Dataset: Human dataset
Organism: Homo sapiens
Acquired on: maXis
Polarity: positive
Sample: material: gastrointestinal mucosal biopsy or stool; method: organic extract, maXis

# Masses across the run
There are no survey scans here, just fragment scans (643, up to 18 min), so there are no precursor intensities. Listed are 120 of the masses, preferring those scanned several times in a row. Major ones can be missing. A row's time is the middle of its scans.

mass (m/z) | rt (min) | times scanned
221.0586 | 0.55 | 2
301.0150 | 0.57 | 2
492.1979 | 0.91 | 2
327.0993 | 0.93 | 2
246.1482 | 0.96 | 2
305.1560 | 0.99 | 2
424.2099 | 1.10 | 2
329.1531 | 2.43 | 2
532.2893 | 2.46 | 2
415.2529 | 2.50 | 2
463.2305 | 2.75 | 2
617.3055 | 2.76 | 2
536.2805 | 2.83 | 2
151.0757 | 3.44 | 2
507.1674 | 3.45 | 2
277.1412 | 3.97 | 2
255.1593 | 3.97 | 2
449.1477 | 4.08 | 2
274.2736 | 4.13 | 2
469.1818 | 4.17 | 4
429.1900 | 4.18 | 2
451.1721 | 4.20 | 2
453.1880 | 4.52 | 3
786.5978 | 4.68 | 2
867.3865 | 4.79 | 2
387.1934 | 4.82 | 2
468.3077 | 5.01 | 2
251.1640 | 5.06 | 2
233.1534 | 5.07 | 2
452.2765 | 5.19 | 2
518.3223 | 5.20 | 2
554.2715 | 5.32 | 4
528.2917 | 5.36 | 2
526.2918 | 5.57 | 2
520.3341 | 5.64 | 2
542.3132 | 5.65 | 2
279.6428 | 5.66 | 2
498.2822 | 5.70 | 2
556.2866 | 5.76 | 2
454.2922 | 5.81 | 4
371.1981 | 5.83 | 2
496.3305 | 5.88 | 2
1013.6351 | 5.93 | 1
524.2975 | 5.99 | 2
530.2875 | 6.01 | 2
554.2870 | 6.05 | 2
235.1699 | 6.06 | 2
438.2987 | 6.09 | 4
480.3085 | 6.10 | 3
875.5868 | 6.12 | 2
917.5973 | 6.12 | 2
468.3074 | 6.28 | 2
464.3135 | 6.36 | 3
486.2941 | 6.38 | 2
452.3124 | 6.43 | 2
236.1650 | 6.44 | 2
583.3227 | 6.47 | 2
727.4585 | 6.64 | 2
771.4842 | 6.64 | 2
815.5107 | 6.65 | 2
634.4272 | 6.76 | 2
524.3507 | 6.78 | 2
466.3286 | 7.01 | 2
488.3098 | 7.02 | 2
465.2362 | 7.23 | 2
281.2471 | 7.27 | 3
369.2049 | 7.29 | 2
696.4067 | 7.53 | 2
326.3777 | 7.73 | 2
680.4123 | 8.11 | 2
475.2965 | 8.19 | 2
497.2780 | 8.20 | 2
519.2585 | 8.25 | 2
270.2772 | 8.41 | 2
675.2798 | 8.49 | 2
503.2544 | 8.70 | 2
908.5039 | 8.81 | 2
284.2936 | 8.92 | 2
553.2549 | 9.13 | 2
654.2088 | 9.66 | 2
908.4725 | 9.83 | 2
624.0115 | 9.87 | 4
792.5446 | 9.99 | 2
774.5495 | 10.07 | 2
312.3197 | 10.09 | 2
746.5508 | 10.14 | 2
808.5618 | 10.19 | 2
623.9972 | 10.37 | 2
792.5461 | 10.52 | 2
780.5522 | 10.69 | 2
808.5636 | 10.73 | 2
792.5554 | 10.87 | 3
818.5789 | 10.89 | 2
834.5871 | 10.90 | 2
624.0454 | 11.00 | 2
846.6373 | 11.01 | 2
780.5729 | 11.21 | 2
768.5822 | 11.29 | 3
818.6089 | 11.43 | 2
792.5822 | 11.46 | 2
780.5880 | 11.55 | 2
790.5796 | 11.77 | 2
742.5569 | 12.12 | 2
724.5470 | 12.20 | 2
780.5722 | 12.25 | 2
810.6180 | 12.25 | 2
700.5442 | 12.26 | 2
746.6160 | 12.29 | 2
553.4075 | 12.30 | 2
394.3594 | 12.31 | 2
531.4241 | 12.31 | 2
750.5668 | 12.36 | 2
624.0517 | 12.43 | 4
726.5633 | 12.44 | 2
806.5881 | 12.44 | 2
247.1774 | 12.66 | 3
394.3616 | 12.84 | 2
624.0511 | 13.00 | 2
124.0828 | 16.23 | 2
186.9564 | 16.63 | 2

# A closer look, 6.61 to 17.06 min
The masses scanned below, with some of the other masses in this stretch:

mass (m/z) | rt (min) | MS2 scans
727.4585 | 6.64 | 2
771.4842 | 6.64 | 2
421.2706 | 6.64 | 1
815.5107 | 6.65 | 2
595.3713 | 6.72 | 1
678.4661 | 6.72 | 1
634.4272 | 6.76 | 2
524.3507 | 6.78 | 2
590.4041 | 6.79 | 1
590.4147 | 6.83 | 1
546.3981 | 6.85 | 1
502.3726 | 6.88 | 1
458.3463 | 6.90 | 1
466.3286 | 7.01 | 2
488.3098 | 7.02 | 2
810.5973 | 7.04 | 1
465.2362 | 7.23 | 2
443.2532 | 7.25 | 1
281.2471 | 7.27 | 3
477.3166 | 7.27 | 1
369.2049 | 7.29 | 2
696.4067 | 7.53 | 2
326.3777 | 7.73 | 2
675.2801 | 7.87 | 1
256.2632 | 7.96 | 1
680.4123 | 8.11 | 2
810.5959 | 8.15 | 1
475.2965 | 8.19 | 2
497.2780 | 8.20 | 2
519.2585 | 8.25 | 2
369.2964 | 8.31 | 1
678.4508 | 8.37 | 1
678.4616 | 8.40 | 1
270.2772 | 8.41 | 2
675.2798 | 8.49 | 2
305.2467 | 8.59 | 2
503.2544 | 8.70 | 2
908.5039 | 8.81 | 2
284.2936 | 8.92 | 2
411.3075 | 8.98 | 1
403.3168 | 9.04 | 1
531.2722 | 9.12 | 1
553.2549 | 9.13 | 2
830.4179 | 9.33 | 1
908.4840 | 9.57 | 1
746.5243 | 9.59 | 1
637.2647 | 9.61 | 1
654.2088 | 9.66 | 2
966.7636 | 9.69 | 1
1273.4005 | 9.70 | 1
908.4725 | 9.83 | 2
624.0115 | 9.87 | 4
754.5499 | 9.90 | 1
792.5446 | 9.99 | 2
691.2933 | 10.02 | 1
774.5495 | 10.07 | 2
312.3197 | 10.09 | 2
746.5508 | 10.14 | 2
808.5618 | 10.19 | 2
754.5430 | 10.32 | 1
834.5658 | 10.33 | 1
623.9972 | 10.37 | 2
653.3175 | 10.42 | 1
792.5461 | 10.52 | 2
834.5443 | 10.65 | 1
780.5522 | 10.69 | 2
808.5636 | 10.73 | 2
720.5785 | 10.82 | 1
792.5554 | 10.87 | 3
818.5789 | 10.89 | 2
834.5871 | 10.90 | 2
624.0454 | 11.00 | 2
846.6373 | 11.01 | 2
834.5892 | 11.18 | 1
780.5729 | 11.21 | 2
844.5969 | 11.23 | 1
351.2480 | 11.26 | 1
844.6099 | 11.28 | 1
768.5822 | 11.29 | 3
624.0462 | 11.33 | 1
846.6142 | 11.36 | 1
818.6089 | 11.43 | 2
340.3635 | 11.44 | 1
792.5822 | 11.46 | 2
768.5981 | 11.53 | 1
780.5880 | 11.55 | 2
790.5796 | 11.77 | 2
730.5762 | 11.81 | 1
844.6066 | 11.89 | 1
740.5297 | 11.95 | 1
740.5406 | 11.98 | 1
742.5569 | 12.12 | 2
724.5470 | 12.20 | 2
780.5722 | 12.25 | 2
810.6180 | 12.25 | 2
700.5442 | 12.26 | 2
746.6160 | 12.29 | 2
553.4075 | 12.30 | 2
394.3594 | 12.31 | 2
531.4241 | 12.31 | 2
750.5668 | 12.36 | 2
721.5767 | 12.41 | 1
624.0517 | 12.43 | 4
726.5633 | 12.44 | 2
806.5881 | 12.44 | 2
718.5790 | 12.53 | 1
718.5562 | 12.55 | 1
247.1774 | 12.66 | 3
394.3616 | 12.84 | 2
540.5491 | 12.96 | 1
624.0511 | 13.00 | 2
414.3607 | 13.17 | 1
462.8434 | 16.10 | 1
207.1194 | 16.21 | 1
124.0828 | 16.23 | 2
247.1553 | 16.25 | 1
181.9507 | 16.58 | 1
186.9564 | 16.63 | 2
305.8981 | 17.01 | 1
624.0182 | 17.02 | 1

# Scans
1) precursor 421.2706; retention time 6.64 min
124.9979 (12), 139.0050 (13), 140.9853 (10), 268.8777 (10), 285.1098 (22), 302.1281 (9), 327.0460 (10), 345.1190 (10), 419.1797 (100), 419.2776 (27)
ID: Best ion formula, uncertain: C23H42KO4+. This ion alone may not settle the call. Much of the strong signal is not assigned to this ion.

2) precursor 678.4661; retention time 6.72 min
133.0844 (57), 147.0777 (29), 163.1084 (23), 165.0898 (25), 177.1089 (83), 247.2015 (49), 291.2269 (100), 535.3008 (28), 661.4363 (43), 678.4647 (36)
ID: Losses from the precursor: NH3 to 661.4363. Formula candidates: C37H64N3O8+, score 0.36. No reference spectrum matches.

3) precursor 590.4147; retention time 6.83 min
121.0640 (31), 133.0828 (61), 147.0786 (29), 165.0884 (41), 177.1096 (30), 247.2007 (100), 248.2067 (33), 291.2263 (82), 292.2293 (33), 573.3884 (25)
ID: Losses from the precursor: NH3 to 573.3884. Formula candidates: C33H56N3O6+, score 0.76. Assuming C33H56N3O6+: peaks explained: 573.3884 C33H53N2O6+, 291.2263 C14H31N2O4+, 247.2007 C12H27N2O3+, 121.0640 C8H9O+. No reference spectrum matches.

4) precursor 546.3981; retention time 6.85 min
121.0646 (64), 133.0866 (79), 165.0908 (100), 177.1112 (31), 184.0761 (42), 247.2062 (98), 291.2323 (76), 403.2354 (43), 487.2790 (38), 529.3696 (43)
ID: Losses from the precursor: NH3 to 529.3696. Formula candidates: C29H56NO8+, score 0.69. Assuming C29H56NO8+: assigned product ions: 529.3696 C29H53O8+, 291.2323 C19H31O2+, 247.2062 C17H27O+, 184.0761 C12H10NO+, 165.0908 C10H13O2+, 121.0646 C8H9O+. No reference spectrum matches.

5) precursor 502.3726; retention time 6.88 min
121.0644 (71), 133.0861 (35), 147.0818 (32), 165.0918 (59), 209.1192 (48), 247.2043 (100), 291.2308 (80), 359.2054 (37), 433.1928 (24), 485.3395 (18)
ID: Best ion formula, uncertain: C27H52NO7+.
Peak assignments:
- 359.2054 C18H31O7+
- 247.2043 C17H27O+
- 165.0918 C10H13O2+
- 121.0644 C8H9O+

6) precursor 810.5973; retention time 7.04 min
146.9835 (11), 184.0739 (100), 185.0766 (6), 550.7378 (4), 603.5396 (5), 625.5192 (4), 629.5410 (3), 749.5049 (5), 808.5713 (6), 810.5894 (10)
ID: Likely formula C46H84NO8P ([M+H]+, ion C46H85NO8P+). Class: Glycerophospholipids.
Peak assignments:
- 810.5894 C46H85NO8P+ precursor
- 146.9835 C4H4O4P+

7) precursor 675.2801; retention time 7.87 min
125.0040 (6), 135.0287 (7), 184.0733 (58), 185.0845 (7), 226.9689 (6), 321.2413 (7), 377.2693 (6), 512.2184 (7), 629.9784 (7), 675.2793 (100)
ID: No formula scored well. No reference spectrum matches.

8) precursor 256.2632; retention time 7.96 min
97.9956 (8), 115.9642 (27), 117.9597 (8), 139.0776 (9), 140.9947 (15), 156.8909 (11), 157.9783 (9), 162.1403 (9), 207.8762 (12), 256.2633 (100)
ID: Best ion formula, uncertain: C16H34NO+. This scan alone may not settle the call.

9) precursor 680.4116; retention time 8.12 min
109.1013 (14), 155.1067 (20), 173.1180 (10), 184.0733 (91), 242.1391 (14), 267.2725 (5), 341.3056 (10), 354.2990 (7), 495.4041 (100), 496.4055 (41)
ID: Tentatively the lipid PS 27:1;O (C33H62NO11P, [M+H]+).
Peak assignments:
- 495.4041 C30H55O5+
- 354.2990 C21H40NO3+
- 341.3056 C21H41O3+
- 242.1391 C12H20NO4+
- 184.0733 C5H15NO4P+
- 173.1180 C9H17O3+
- 155.1067 C9H15O2+
- 109.1013 C8H13+

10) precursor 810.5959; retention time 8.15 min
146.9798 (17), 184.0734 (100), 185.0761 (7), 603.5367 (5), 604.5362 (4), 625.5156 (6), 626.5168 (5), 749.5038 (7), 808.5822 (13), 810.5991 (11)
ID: Likely formula C46H84NO8P ([M+H]+, ion C46H85NO8P+). Class: Glycerophospholipids.
Peak assignments:
- 810.5991 C46H85NO8P+ precursor
- 604.5362 C35H75NO4P+
- 603.5367 C39H71O4+
- 184.0734 C5H15NO4P+

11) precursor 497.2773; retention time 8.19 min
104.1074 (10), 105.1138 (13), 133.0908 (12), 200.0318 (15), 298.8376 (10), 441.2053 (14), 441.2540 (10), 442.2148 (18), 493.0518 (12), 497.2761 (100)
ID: Best ion formula, uncertain: C28H43NaO4P+. This ion alone may not settle the call.

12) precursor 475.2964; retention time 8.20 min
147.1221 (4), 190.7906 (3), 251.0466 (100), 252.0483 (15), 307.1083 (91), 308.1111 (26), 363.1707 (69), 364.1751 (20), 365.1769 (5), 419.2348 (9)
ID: Likely formula C28H43O4P ([M+H]+, ion C28H44O4P+). Class: Organic phosphoric acids and derivatives.
Peak assignments:
- 419.2348 C24H36O4P+ (loss of C4H8)
- 363.1707 C20H28O4P+
- 307.1083 C16H20O4P+

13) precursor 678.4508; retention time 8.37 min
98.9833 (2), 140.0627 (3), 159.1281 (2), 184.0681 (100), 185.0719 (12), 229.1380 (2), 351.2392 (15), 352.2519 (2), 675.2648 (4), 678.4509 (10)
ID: Best ion formula, uncertain: C38H65NO7P+. This scan alone may not settle the call. Much of the strong signal is not assigned to this ion.

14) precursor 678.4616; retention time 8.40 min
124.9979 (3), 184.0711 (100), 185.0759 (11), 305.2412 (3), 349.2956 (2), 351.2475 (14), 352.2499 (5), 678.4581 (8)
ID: Best ion formula, uncertain: C35H69NO9P+. Class: Glycerophospholipids.

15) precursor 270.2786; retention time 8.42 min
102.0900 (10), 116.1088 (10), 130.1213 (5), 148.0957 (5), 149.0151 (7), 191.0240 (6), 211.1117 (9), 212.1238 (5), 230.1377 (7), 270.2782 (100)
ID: Best ion formula, uncertain: C17H36NO+.

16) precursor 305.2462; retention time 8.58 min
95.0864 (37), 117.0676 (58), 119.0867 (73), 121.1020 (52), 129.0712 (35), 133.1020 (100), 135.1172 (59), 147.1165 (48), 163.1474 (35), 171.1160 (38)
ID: The ion is C20H33O2+.

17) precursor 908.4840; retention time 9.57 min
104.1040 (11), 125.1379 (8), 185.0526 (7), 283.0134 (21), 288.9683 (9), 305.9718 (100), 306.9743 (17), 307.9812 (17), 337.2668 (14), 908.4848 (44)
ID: No formula scored well. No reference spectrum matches.

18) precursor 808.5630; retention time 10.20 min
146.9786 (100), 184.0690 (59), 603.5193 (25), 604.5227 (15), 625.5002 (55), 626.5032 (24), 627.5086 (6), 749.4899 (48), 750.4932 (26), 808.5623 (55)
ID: Best ion formula, uncertain: C42H83NO11P+. This scan alone may not settle the call.
Peak assignments:
- 808.5623 C42H83NO11P+ precursor
- 750.4932 C38H73NO11P+ (loss of C4H10)
- 749.4899 C39H74O11P+ (loss of C3H9N)
- 625.5002 C37H69O7+
- 603.5193 C35H71O7+
Ranked candidates for C42H82NO11P [M+H]+:
- CCCCCCCCCCCCCCCC(=O)OCC(COP(=O)([O-])OCC[N+](C)(C)C)OC(=O)CCCCCCCC1OOC(CCCCCCCC)O1 (28%)
- none of these (72%)

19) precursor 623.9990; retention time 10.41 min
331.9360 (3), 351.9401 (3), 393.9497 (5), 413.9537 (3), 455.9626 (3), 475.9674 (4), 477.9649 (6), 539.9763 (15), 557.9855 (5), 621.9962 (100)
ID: Likely inorganic or metal-containing ion.

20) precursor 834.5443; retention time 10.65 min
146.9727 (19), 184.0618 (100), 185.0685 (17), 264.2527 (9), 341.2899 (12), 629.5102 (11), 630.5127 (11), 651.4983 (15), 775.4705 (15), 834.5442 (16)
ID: Losses from the precursor: C3H9N to 775.4705. No formula scored well. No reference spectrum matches.

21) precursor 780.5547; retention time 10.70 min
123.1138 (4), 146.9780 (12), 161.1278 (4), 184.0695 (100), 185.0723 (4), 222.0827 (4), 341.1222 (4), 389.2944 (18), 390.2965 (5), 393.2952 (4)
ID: Best ion formula, uncertain: C44H79NO8P+.

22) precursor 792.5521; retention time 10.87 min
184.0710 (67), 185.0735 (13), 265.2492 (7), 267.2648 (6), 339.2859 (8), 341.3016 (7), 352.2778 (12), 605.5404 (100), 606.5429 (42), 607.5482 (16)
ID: Level 4: C45H79NO8P+.
Peak assignments:
- 341.3016 C21H41O3+
- 339.2859 C21H39O3+

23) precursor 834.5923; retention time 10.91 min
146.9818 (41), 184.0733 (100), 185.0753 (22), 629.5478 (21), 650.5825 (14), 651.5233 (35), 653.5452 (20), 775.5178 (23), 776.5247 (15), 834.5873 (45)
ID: Tentatively the lipid PC 40:6 (C48H84NO8P, [M+H]+).
Peak assignments:
- 776.5247 C44H75NO8P+ (loss of C4H10)
- 629.5478 C41H73O4+
- 184.0733 C5H15NO4P+

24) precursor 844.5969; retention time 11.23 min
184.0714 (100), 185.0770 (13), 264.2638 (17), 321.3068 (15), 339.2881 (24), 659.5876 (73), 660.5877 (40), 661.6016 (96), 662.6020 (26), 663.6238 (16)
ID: Tentatively the lipid PS 40:2 (C46H86NO10P, [M+H]+). This scan alone may not settle the call.
Peak assignments:
- 339.2881 C21H39O3+
- 184.0714 C5H15NO4P+

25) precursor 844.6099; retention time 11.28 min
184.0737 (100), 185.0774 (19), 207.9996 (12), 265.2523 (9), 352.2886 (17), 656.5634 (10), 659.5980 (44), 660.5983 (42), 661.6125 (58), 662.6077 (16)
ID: Tentatively the lipid PS 40:2 (C46H86NO10P, [M+H]+). This scan alone may not settle the call.
Peak assignments:
- 662.6077 C42H80NO4+
- 661.6125 C43H81O4+
- 660.5983 C39H83NO4P+
- 659.5980 C43H79O4+
- 265.2523 C18H33O+
- 207.9996 C5H7NO6P+

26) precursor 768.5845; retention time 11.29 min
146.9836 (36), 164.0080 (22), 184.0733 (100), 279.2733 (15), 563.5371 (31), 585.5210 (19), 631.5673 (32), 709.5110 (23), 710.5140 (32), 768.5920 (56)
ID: Losses from the precursor: C3H9N to 709.5110. No formula scored well. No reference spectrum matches.

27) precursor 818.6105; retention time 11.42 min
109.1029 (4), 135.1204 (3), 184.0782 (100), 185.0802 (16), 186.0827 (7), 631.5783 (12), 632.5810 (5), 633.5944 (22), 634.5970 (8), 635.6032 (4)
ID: Best ion formula, uncertain: C48H85NO7P+. This scan alone may not settle the call. Much of the strong signal is not assigned to this ion.

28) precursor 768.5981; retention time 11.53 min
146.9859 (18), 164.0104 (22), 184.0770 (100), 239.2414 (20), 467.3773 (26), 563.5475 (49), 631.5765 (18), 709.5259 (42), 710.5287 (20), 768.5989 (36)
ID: Tentatively the lipid SM 38:5;O2 (C43H79N2O6P, [M+NH4]+).
Peak assignments:
- 709.5259 C40H74N2O6P+ (loss of C3H9N)
- 563.5475 C36H71N2O2+
- 164.0104 C4H7NO4P+

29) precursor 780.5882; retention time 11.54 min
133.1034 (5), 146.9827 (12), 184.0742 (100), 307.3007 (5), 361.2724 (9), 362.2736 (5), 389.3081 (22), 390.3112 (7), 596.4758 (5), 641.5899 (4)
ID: Best ion formula, uncertain: C45H83NO7P+.
Peak assignments:
- 641.5899 C43H77O3+
- 361.2724 C23H37O3+
- 307.3007 C21H39O+
- 146.9827 C4H4O4P+

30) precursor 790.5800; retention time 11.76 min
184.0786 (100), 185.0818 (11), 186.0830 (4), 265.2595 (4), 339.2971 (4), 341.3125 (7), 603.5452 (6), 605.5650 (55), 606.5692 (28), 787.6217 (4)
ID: Best ion formula, uncertain: C46H81NO7P+. This scan alone may not settle the call. Much of the strong signal is not assigned to this ion.

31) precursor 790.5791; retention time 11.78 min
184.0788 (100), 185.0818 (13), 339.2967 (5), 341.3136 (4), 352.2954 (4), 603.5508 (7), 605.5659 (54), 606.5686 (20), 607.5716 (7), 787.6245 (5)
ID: Best ion formula, uncertain: C46H81NO7P+. This scan alone may not settle the call. Much of the strong signal is not assigned to this ion.

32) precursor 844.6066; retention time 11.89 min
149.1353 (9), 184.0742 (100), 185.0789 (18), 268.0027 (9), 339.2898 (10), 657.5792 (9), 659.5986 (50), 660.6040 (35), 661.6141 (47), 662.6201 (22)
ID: Fragments are those of a phosphatidylserine. Mass fits PS 40:2, C46H86NO10P, as [M+H]+.
Peak assignments:
- 661.6141 C43H81O4+
- 660.6040 C39H83NO4P+
- 659.5986 C43H79O4+
- 657.5792 C43H77O4+
- 339.2898 C21H39O3+

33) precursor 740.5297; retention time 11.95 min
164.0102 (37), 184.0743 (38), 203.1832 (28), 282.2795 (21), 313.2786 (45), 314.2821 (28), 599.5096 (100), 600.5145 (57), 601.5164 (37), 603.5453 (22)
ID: Losses from the precursor: C2H8NO4P to 599.5096. No formula scored well. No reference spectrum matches.

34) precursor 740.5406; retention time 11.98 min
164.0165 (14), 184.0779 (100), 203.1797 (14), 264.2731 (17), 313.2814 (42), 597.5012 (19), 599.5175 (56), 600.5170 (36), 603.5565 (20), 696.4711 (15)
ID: Losses from the precursor: C2H8NO4P to 599.5175. No formula scored well. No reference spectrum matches.

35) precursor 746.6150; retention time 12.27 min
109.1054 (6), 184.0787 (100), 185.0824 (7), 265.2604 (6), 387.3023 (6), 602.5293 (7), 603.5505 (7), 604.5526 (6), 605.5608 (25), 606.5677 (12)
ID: Best ion formula, uncertain: C41H85N3O6P+. This scan alone may not settle the call. Much of the strong signal is not assigned to this ion.

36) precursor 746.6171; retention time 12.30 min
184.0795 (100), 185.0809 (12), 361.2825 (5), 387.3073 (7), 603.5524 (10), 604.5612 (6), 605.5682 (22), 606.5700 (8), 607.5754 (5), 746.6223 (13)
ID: Best ion formula, uncertain: C41H85N3O6P+. This scan alone may not settle the call. Much of the strong signal is not assigned to this ion.

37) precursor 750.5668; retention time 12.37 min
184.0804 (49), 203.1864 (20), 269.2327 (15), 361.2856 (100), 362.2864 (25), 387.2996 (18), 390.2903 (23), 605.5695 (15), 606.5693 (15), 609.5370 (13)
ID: Formula candidates: C40H81NO9P+, score 0.16. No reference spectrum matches.

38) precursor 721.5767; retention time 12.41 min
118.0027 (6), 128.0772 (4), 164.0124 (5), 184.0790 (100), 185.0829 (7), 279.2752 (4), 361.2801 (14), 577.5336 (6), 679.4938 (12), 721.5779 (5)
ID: Best ion formula, uncertain: C39H82N2O7P+. This scan alone may not settle the call. Much of the strong signal is not assigned to this ion.

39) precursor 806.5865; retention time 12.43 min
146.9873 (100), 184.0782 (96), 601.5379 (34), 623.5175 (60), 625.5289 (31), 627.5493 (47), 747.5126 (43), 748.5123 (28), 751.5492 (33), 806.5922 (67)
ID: Losses from the precursor: C3H9N to 747.5126. No formula scored well. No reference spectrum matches.

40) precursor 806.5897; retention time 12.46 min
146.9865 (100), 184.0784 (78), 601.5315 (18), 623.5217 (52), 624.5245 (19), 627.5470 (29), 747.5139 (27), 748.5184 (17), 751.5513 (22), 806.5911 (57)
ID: Best ion formula, uncertain: C43H85NO10P+. Class: Glycerophospholipids.
Peak assignments:
- 806.5911 C43H85NO10P+ precursor
- 751.5513 C40H80O10P+ (loss of C3H5N)
- 747.5139 C40H76O10P+ (loss of C3H9N)
- 627.5470 C38H76O4P+
- 623.5217 C38H71O6+
- 601.5315 C36H74O4P+

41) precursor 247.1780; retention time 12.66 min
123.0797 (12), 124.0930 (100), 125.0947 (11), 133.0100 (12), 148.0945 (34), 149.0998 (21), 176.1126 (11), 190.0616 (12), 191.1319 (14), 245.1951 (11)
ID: Possibly a dimer of the ion at 124.0930. No formula scored well. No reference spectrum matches.

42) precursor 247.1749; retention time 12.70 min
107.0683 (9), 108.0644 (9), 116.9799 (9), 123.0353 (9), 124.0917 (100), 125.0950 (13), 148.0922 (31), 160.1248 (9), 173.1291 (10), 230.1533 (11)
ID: Possibly a dimer of the ion at 124.0917. By mass alone: 108.0644 C3H10NO3+. No formula scored well. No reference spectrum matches.

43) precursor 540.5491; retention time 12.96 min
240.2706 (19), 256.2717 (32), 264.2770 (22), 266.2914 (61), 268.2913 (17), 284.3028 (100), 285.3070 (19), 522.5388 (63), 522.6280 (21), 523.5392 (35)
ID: Losses from the precursor: H2O to 522.5388. No formula scored well. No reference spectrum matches.

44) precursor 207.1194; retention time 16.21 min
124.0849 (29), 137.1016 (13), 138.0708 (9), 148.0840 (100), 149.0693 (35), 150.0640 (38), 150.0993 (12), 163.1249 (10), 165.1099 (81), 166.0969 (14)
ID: Losses from the precursor: C2H2O to 165.1099. No formula scored well. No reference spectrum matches.

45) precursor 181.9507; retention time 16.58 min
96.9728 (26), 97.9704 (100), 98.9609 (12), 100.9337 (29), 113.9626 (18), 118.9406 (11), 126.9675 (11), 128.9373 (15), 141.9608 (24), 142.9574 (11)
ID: Likely inorganic or metal-containing ion. This scan alone may not settle the call.

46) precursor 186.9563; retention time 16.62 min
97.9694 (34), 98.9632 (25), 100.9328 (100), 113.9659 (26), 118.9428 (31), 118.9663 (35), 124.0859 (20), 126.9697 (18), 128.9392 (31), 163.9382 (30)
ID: Likely inorganic or metal-containing ion. This scan alone may not settle the call.

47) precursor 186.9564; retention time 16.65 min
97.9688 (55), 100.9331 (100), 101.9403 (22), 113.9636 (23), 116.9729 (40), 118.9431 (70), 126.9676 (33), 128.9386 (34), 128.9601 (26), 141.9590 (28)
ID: Likely inorganic or metal-containing ion. This scan alone may not settle the call.

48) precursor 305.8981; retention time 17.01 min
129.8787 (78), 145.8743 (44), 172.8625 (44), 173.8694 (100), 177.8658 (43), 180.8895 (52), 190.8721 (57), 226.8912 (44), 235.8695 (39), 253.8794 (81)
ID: Likely inorganic or metal-containing ion.

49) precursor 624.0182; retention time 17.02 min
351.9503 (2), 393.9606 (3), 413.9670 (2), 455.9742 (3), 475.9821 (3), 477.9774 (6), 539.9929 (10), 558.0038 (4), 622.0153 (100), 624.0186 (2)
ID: Likely inorganic or metal-containing ion.

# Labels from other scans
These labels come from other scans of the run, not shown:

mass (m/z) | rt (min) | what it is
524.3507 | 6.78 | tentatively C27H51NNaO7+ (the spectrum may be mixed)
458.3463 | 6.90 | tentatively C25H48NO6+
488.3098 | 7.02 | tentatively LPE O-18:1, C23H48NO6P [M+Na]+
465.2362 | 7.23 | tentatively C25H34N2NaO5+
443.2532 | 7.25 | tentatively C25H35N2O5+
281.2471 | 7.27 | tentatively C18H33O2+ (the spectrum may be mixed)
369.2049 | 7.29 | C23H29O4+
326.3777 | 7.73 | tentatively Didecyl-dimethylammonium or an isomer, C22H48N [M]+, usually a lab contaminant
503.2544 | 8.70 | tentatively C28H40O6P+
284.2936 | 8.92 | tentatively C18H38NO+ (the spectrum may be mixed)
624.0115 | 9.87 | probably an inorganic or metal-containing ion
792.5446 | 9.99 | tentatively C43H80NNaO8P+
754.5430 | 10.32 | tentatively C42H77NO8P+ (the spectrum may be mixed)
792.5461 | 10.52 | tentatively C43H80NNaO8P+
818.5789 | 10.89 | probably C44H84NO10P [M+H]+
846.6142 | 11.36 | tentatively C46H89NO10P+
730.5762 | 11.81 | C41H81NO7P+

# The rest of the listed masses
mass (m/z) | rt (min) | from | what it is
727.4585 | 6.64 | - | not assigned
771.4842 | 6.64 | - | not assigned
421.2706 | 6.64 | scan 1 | tentatively C23H42KO4+ (the spectrum may be mixed)
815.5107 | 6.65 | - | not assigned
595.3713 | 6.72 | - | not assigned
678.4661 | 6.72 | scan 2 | not assigned
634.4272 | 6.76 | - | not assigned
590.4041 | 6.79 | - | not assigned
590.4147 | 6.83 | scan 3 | not assigned
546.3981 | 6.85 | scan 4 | not assigned
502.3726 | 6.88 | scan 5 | tentatively C27H52NO7+
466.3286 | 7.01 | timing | probably [M+H]+ of the molecule that gives 488.3098 (tentatively LPE O-18:1)
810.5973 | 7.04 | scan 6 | probably C46H84NO8P [M+H]+
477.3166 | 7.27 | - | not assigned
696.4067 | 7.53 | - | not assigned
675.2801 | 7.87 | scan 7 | not assigned
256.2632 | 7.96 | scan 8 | tentatively C16H34NO+
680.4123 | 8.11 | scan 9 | tentatively PS 27:1;O, C33H62NO11P [M+H]+
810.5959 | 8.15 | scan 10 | probably C46H84NO8P [M+H]+
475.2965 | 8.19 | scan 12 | probably C28H43O4P [M+H]+
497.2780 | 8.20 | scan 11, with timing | probably [M+Na]+ of the molecule that gives 475.2965 (C28H43O4P)
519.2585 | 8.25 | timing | probably [M+2Na-H]+ of the molecule that gives 475.2965 (C28H43O4P)
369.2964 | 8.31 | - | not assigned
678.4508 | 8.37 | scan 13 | tentatively C38H65NO7P+ (the spectrum may be mixed)
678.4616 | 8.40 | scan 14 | tentatively C35H69NO9P+
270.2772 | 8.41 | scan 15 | tentatively C17H36NO+
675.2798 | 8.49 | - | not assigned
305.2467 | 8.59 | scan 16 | probably C20H33O2+
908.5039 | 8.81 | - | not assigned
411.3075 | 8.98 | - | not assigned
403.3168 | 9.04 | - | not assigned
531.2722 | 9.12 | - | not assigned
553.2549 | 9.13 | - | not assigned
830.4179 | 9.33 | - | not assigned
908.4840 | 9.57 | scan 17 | not assigned
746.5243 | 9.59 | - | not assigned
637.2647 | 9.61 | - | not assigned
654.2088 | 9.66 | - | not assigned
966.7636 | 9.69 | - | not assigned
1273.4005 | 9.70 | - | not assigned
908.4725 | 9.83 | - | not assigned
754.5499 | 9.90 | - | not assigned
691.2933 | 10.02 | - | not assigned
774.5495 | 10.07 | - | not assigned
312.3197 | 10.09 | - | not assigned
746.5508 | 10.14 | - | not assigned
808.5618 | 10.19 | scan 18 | tentatively C42H83NO11P+
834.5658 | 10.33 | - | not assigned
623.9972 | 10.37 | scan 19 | probably an inorganic or metal-containing ion
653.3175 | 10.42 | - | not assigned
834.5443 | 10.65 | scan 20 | not assigned
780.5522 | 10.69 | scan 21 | tentatively C44H79NO8P+
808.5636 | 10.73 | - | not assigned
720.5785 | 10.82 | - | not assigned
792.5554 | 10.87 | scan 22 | C45H79NO8P+
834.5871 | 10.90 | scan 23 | tentatively PC 40:6, C48H84NO8P [M+H]+
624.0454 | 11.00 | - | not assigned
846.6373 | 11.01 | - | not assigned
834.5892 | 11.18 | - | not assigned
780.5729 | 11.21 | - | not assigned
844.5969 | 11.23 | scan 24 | tentatively PS 40:2, C46H86NO10P [M+H]+
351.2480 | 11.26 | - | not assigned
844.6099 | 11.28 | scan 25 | tentatively PS 40:2, C46H86NO10P [M+H]+
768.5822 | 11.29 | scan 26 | not assigned
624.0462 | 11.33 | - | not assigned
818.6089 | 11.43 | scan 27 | tentatively C48H85NO7P+ (the spectrum may be mixed)
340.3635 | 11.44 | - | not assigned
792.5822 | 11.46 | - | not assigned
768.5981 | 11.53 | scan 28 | tentatively SM 38:5;O2, C43H79N2O6P [M+NH4]+
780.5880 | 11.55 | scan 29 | tentatively C45H83NO7P+
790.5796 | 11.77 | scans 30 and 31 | tentatively C46H81NO7P+ (the spectrum may be mixed)
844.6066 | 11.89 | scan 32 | PS 40:2, C46H86NO10P [M+H]+
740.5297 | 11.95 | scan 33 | not assigned
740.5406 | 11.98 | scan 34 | not assigned
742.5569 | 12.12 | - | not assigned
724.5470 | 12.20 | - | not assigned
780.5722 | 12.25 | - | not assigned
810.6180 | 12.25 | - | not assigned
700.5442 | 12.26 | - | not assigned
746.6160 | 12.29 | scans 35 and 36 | tentatively C41H85N3O6P+ (the spectrum may be mixed)
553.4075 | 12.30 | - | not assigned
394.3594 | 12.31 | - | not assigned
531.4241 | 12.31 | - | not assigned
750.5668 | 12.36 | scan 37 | not assigned
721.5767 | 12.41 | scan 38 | tentatively C39H82N2O7P+ (the spectrum may be mixed)
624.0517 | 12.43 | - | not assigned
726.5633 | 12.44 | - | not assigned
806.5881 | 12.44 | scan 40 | tentatively C43H85NO10P+
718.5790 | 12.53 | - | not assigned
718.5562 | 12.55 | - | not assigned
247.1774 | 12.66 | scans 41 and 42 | not assigned
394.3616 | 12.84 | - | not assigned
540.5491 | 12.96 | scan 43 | not assigned
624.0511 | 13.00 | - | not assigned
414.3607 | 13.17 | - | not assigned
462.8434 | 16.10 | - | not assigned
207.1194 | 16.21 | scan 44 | not assigned
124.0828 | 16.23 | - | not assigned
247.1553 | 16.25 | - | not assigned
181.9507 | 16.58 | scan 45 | probably an inorganic or metal-containing ion
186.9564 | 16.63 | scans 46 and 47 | probably an inorganic or metal-containing ion
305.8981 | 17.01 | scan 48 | probably an inorganic or metal-containing ion
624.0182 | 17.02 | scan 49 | probably an inorganic or metal-containing ion

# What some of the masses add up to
- At 7.02 min, 2 masses probably come from one molecule, tentatively LPE O-18:1 (C23H48NO6P): 488.3098 [M+Na]+ and 466.3286 [M+H]+.
- At 8.19 min, 3 masses probably come from one molecule, C28H43O4P: 475.2965 [M+H]+, 497.2780 [M+Na]+ and 519.2585 [M+2Na-H]+.